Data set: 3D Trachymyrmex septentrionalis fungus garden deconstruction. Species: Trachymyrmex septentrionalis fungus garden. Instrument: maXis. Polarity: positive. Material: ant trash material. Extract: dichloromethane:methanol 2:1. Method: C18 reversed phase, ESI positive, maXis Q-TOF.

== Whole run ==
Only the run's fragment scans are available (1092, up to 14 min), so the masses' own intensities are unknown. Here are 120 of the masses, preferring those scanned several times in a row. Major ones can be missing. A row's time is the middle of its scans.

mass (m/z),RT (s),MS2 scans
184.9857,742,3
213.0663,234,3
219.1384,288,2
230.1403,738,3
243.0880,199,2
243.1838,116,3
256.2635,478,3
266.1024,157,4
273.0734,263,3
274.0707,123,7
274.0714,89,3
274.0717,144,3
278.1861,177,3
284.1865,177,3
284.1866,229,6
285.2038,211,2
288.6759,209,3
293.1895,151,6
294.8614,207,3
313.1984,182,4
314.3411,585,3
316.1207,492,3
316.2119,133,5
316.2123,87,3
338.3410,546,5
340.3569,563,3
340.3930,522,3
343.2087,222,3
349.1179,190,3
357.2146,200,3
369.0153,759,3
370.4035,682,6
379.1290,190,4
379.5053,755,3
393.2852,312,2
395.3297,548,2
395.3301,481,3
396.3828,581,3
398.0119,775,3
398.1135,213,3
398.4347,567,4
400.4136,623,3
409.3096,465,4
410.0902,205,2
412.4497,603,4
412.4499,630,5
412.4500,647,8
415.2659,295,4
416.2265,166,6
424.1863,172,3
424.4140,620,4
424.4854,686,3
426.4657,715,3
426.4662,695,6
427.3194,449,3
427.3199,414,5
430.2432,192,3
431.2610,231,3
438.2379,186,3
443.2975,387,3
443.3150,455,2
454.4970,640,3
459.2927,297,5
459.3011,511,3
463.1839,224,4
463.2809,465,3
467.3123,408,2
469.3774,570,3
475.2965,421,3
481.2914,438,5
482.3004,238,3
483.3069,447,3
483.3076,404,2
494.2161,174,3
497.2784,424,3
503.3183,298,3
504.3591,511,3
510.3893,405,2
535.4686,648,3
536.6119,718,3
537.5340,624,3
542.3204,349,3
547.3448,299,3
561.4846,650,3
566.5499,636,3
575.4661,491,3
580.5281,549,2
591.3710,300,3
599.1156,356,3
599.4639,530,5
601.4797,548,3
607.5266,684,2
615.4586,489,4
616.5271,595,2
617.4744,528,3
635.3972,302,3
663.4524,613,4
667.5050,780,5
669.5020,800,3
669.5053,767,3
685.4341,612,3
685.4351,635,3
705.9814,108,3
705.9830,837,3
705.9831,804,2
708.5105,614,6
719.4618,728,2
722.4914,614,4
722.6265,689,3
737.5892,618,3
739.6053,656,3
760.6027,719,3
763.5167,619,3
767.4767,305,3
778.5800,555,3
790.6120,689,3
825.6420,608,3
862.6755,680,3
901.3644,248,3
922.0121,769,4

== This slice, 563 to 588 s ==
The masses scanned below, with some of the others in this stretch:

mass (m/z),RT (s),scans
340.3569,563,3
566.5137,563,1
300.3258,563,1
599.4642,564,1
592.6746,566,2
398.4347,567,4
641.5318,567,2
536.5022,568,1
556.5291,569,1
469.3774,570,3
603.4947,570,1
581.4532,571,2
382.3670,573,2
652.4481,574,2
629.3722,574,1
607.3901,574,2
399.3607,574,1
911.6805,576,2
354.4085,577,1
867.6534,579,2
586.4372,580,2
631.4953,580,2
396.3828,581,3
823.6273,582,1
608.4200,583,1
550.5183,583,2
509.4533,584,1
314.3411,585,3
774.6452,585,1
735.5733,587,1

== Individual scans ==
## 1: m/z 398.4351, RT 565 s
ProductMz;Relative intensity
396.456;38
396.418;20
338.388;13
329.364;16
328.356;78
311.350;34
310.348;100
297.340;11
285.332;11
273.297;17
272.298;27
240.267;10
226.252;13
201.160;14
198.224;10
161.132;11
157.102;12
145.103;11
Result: Best ion formula, uncertain: C26H56NO+. This scan alone may not settle the call.

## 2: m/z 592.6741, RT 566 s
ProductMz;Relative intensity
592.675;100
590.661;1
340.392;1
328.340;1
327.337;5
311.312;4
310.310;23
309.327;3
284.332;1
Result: Best ion formula, uncertain: C41H86N+.

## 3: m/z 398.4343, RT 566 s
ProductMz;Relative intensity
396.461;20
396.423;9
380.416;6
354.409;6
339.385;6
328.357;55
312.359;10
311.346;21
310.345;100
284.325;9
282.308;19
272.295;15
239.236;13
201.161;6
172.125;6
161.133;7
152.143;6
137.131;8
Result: Best ion formula, uncertain: C26H56NO+.

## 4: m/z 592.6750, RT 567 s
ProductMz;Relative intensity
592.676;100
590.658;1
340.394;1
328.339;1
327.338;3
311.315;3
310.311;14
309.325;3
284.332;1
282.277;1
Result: Best ion formula, uncertain: C41H86N+.

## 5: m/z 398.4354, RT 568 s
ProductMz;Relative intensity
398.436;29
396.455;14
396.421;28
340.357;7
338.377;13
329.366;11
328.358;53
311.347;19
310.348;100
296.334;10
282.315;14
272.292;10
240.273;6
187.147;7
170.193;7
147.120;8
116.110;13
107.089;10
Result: Best ion formula, uncertain: C26H56NO+.
Peak assignments:
- 282.315: C19H40N+
- 296.334: C20H42N+
- 310.348: C21H44N+
- 328.358: C21H46NO+
- 340.357: C22H46NO+
- 398.436: C26H56NO+ (precursor)

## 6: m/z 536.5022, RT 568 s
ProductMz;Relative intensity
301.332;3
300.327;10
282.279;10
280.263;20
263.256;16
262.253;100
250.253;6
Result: A weak lead: Cer 34:2;O2, C34H65NO3, [M+H]+.
Peak assignments:
- 250.253: C17H32N+
- 262.253: C18H32N+
- 280.263: C18H34NO+
- 282.279: C18H36NO+
- 300.327: C19H42NO+

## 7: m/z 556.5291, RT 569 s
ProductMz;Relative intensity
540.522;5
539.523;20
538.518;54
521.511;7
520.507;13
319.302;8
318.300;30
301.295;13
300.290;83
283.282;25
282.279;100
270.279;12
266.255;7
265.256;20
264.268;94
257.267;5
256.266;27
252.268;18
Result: Probably Cer 34:0;O3, C34H69NO4, as [M+H]+.
Peak assignments:
- 256.266: C16H34NO+
- 264.268: C18H34N+
- 270.279: C17H36NO+
- 282.279: C18H36NO+
- 300.290: C18H38NO2+
- 318.300: C18H40NO3+
- 538.518: C34H68NO3+

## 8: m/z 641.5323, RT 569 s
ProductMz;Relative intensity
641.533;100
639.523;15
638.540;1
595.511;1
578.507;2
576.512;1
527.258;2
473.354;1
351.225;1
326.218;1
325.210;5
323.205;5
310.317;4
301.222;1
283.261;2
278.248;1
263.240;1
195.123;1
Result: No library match. Formula: undetermined.

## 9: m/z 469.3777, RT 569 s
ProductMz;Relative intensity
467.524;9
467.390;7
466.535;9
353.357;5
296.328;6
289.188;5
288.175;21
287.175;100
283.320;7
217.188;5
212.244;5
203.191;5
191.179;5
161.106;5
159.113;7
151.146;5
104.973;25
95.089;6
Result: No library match. Ranked ion formulas (unconfirmed): C30H49N2O2+ 0.09.

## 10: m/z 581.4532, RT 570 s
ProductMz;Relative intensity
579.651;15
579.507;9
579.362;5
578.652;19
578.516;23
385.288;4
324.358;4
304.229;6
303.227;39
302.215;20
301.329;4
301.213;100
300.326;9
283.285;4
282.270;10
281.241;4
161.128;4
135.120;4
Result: Ion formula C36H62NaO4+; adduct and structure open. This scan alone may not settle the call.

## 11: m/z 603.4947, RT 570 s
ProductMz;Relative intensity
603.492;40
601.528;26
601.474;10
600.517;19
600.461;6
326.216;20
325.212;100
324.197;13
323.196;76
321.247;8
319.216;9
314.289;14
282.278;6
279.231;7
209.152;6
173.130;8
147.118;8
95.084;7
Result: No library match. Formula: undetermined. Low-mass fragments fit 147.118 C11H15+.

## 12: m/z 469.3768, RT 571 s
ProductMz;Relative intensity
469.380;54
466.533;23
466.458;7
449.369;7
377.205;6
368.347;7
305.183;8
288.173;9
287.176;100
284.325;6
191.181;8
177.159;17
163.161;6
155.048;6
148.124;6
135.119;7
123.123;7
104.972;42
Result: Likely ditridecyl hydrogen phosphite, CCCCCCCCCCCCCOP(O)OCCCCCCCCCCCCC or a close isomer (C26H55O3P, [M+Na]+).
Peak assignments:
- 104.972: H3NaO3P+
- 191.181: C14H23+
- 287.176: C13H29NaO3P+
- 469.380: C26H55NaO3P+ (precursor)

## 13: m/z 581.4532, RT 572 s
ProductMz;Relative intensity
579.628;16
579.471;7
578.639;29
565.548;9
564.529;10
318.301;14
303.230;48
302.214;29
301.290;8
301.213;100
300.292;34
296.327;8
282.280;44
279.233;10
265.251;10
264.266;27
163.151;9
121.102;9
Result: Ion formula C36H62NaO4+; adduct and structure open. This scan alone may not settle the call.

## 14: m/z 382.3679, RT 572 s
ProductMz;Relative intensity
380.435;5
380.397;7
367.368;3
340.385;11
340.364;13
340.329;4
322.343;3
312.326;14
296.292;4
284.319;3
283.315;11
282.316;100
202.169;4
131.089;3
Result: Ion formula C24H48NO2+; adduct and structure open.
Peak assignments:
- 282.316: C19H40N+
- 312.326: C20H42NO+

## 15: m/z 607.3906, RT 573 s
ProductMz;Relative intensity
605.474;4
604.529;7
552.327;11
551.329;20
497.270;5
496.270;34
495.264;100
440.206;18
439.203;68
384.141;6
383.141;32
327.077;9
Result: Likely formula C38H55O4P ([M+H]+, ion C38H56O4P+). Likely class: Organic phosphoric acids and derivatives.
Ranked candidates for C38H55O4P [M+H]+:
- CC(C)(C)c1ccc(OP(=O)(Oc2ccc(C(C)(C)C)cc2C(C)(C)C)Oc2ccc(C(C)(C)C)cc2C(C)(C)C)cc1 (in silico) (0.20)
- not listed (0.80)
Peak assignments:
- 327.077: C18H16O4P+
- 383.141: C22H24O4P+
- 439.203: C26H32O4P+
- 495.264: C30H40O4P+
- 551.329: C34H48O4P+

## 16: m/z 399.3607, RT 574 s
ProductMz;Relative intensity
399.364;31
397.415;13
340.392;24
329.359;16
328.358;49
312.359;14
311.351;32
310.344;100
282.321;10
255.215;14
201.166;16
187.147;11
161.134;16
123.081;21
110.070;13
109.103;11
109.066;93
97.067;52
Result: Best ion formula, uncertain: C28H47O+. Some main peaks are unassigned, so the spectrum may be mixed.

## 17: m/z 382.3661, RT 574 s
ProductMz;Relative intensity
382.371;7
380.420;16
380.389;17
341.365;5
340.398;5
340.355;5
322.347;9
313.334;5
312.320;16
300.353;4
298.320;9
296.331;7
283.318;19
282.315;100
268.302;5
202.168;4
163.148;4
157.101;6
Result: Likely formula C24H47NO2 ([M+H]+, ion C24H48NO2+).
Peak assignments:
- 163.148: C12H19+
- 268.302: C18H38N+
- 282.315: C19H40N+
- 296.331: C20H42N+
- 322.347: C22H44N+
- 382.371: C24H48NO2+ (precursor)

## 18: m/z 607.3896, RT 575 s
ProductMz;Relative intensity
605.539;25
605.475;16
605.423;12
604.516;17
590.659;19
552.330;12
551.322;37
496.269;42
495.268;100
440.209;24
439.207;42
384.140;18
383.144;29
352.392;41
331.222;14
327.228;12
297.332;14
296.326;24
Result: Best ion formula, uncertain: C38H56O4P+.

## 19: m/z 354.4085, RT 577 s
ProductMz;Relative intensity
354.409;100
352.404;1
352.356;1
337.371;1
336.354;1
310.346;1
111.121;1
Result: Best ion formula, uncertain: C24H52N+. This scan alone may not settle the call.

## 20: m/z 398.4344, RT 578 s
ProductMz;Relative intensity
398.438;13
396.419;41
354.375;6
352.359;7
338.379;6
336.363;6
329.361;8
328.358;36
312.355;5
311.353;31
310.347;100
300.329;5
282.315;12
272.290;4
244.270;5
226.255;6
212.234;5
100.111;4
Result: Ion formula C26H56NO+; adduct and structure open. This scan alone may not settle the call.
Peak assignments:
- 226.255: C15H32N+
- 282.315: C19H40N+
- 310.347: C21H44N+
- 328.358: C21H46NO+
- 336.363: C23H46N+
- 338.379: C23H48N+
- 354.375: C23H48NO+
- 398.438: C26H56NO+ (precursor)

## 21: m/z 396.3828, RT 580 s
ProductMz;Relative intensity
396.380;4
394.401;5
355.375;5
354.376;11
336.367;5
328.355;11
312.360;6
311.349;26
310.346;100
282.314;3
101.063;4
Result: Best ion formula, uncertain: C25H50NO2+. This scan alone may not settle the call.
Peak assignments:
- 310.346: C21H44N+
- 354.376: C23H48NO+

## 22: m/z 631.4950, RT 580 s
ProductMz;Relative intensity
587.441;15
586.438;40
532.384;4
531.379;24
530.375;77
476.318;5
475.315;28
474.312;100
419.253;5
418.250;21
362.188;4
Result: Best ion formula, uncertain: C37H68NaO6+. This scan alone may not settle the call. Some main peaks are unassigned, so the spectrum may be mixed.

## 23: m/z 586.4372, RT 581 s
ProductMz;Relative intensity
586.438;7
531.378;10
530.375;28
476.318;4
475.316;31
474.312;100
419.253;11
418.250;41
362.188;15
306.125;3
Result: Likely formula C36H60NO3P ([M+H]+, ion C36H61NO3P+). Likely class: Benzene and substituted derivatives.
Ranked candidates for C36H60NO3P [M+H]+:
- CCCCN(CCCC)P(=O)(Oc1ccc(C(C)(C)C)cc1C(C)(C)C)Oc1ccc(C(C)(C)C)cc1C(C)(C)C (in silico) (0.11)
- CC(C)(C)c1cc(C(C)(C)C)c(OP(N)(=O)Oc2c(C(C)(C)C)cc(C(C)(C)C)cc2C(C)(C)C)c(C(C)(C)C)c1 (in silico) (0.03)
- not listed (0.86)
Peak assignments:
- 362.188: C20H29NO3P+
- 418.250: C24H37NO3P+
- 474.312: C28H45NO3P+
- 530.375: C32H53NO3P+
- 586.438: C36H61NO3P+ (precursor)

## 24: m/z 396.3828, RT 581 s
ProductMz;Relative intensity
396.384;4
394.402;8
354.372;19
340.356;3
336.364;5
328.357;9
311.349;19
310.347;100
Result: Best ion formula, uncertain: C25H50NO2+.
Peak assignments:
- 310.347: C21H44N+
- 328.357: C21H46NO+
- 336.364: C23H46N+
- 354.372: C23H48NO+
- 396.384: C25H50NO2+ (precursor)

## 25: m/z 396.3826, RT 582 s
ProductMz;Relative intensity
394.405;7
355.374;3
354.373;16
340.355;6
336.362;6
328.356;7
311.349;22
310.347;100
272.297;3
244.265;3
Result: Best ion formula, uncertain: C25H50NO2+.
Peak assignments:
- 310.347: C21H44N+
- 336.362: C23H46N+
- 354.373: C23H48NO+

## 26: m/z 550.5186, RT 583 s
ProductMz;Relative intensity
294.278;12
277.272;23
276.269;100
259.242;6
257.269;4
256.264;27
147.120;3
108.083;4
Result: A weak lead: Cer 35:2;O2, C35H67NO3, [M+H]+.
Peak assignments:
- 256.264: C16H34NO+
- 259.242: C19H31+
- 276.269: C19H34N+
- 294.278: C19H36NO+

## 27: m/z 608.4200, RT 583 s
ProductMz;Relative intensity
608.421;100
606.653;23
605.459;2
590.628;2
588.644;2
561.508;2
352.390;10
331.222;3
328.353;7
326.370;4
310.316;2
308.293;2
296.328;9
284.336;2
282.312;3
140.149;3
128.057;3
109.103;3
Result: Comes out with scan 23, and the two masses fit one molecule, C36H60NO3P, as [M+H]+ there and [M+Na]+ here. That would make the ion C36H60NNaO3P+.

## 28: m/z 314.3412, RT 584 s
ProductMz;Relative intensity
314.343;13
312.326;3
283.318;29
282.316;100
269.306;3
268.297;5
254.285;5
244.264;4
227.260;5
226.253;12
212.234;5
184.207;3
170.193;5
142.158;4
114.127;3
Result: Likely formula C20H43NO ([M+H]+, ion C20H44NO+).
Peak assignments:
- 226.253: C15H32N+
- 254.285: C17H36N+
- 282.316: C19H40N+
- 314.343: C20H44NO+ (precursor)

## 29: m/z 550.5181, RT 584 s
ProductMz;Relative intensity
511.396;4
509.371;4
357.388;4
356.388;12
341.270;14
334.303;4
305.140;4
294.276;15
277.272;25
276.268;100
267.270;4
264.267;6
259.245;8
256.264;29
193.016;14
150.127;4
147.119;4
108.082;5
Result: [M+H]+ of Cer 35:2;O2, C35H67NO3.
Peak assignments:
- 108.082: C7H10N+
- 256.264: C16H34NO+
- 259.245: C19H31+
- 276.268: C19H34N+
- 356.388: C23H50NO+

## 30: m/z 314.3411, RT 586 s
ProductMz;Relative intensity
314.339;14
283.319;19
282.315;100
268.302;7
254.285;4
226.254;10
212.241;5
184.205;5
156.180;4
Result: Likely formula C20H43NO ([M+H]+, ion C20H44NO+).
Peak assignments:
- 226.254: C15H32N+
- 268.302: C18H38N+
- 282.315: C19H40N+

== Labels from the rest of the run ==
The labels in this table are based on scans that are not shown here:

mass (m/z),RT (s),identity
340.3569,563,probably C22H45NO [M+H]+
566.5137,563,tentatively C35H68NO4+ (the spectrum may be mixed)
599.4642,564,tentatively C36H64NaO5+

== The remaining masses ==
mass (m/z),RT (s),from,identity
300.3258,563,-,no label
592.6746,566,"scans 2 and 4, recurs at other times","tentatively C41H86N+ (perhaps background, or a peak's tail)"
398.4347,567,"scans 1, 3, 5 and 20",tentatively C26H56NO+
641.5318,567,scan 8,no label
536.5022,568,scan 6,"tentatively Cer 34:2;O2, C34H65NO3 [M+H]+"
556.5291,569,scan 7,"likely Cer 34:0;O3, C34H69NO4 [M+H]+"
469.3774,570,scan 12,"likely ditridecyl hydrogen phosphite or an isomer, C26H55O3P [M+Na]+, usually a lab contaminant"
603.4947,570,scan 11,no label
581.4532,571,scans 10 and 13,probably C36H62NaO4+
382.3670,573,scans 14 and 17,probably C24H47NO2 [M+H]+
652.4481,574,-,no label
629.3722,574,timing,probably [M+Na]+ of the molecule that gives 607.3901 (C38H55O4P)
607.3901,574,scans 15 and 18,probably C38H55O4P [M+H]+
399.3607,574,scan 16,tentatively C28H47O+ (the spectrum may be mixed)
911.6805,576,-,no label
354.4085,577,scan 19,tentatively C24H52N+
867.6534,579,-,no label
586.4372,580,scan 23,probably C36H60NO3P [M+H]+
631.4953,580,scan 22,tentatively C37H68NaO6+ (the spectrum may be mixed)
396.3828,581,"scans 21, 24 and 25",tentatively C25H50NO2+
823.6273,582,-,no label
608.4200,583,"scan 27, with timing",probably [M+Na]+ of the molecule that gives 586.4372 (C36H60NO3P)
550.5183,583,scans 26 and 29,"Cer 35:2;O2, C35H67NO3 [M+H]+"
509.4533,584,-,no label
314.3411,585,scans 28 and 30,probably C20H43NO [M+H]+
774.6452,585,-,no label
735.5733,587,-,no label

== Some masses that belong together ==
- At 574 s, 2 masses probably come from one molecule, C38H55O4P: 607.3901 [M+H]+ and 629.3722 [M+Na]+.
- At 580 s, 2 masses probably come from one molecule, C36H60NO3P: 586.4372 [M+H]+ and 608.4200 [M+Na]+.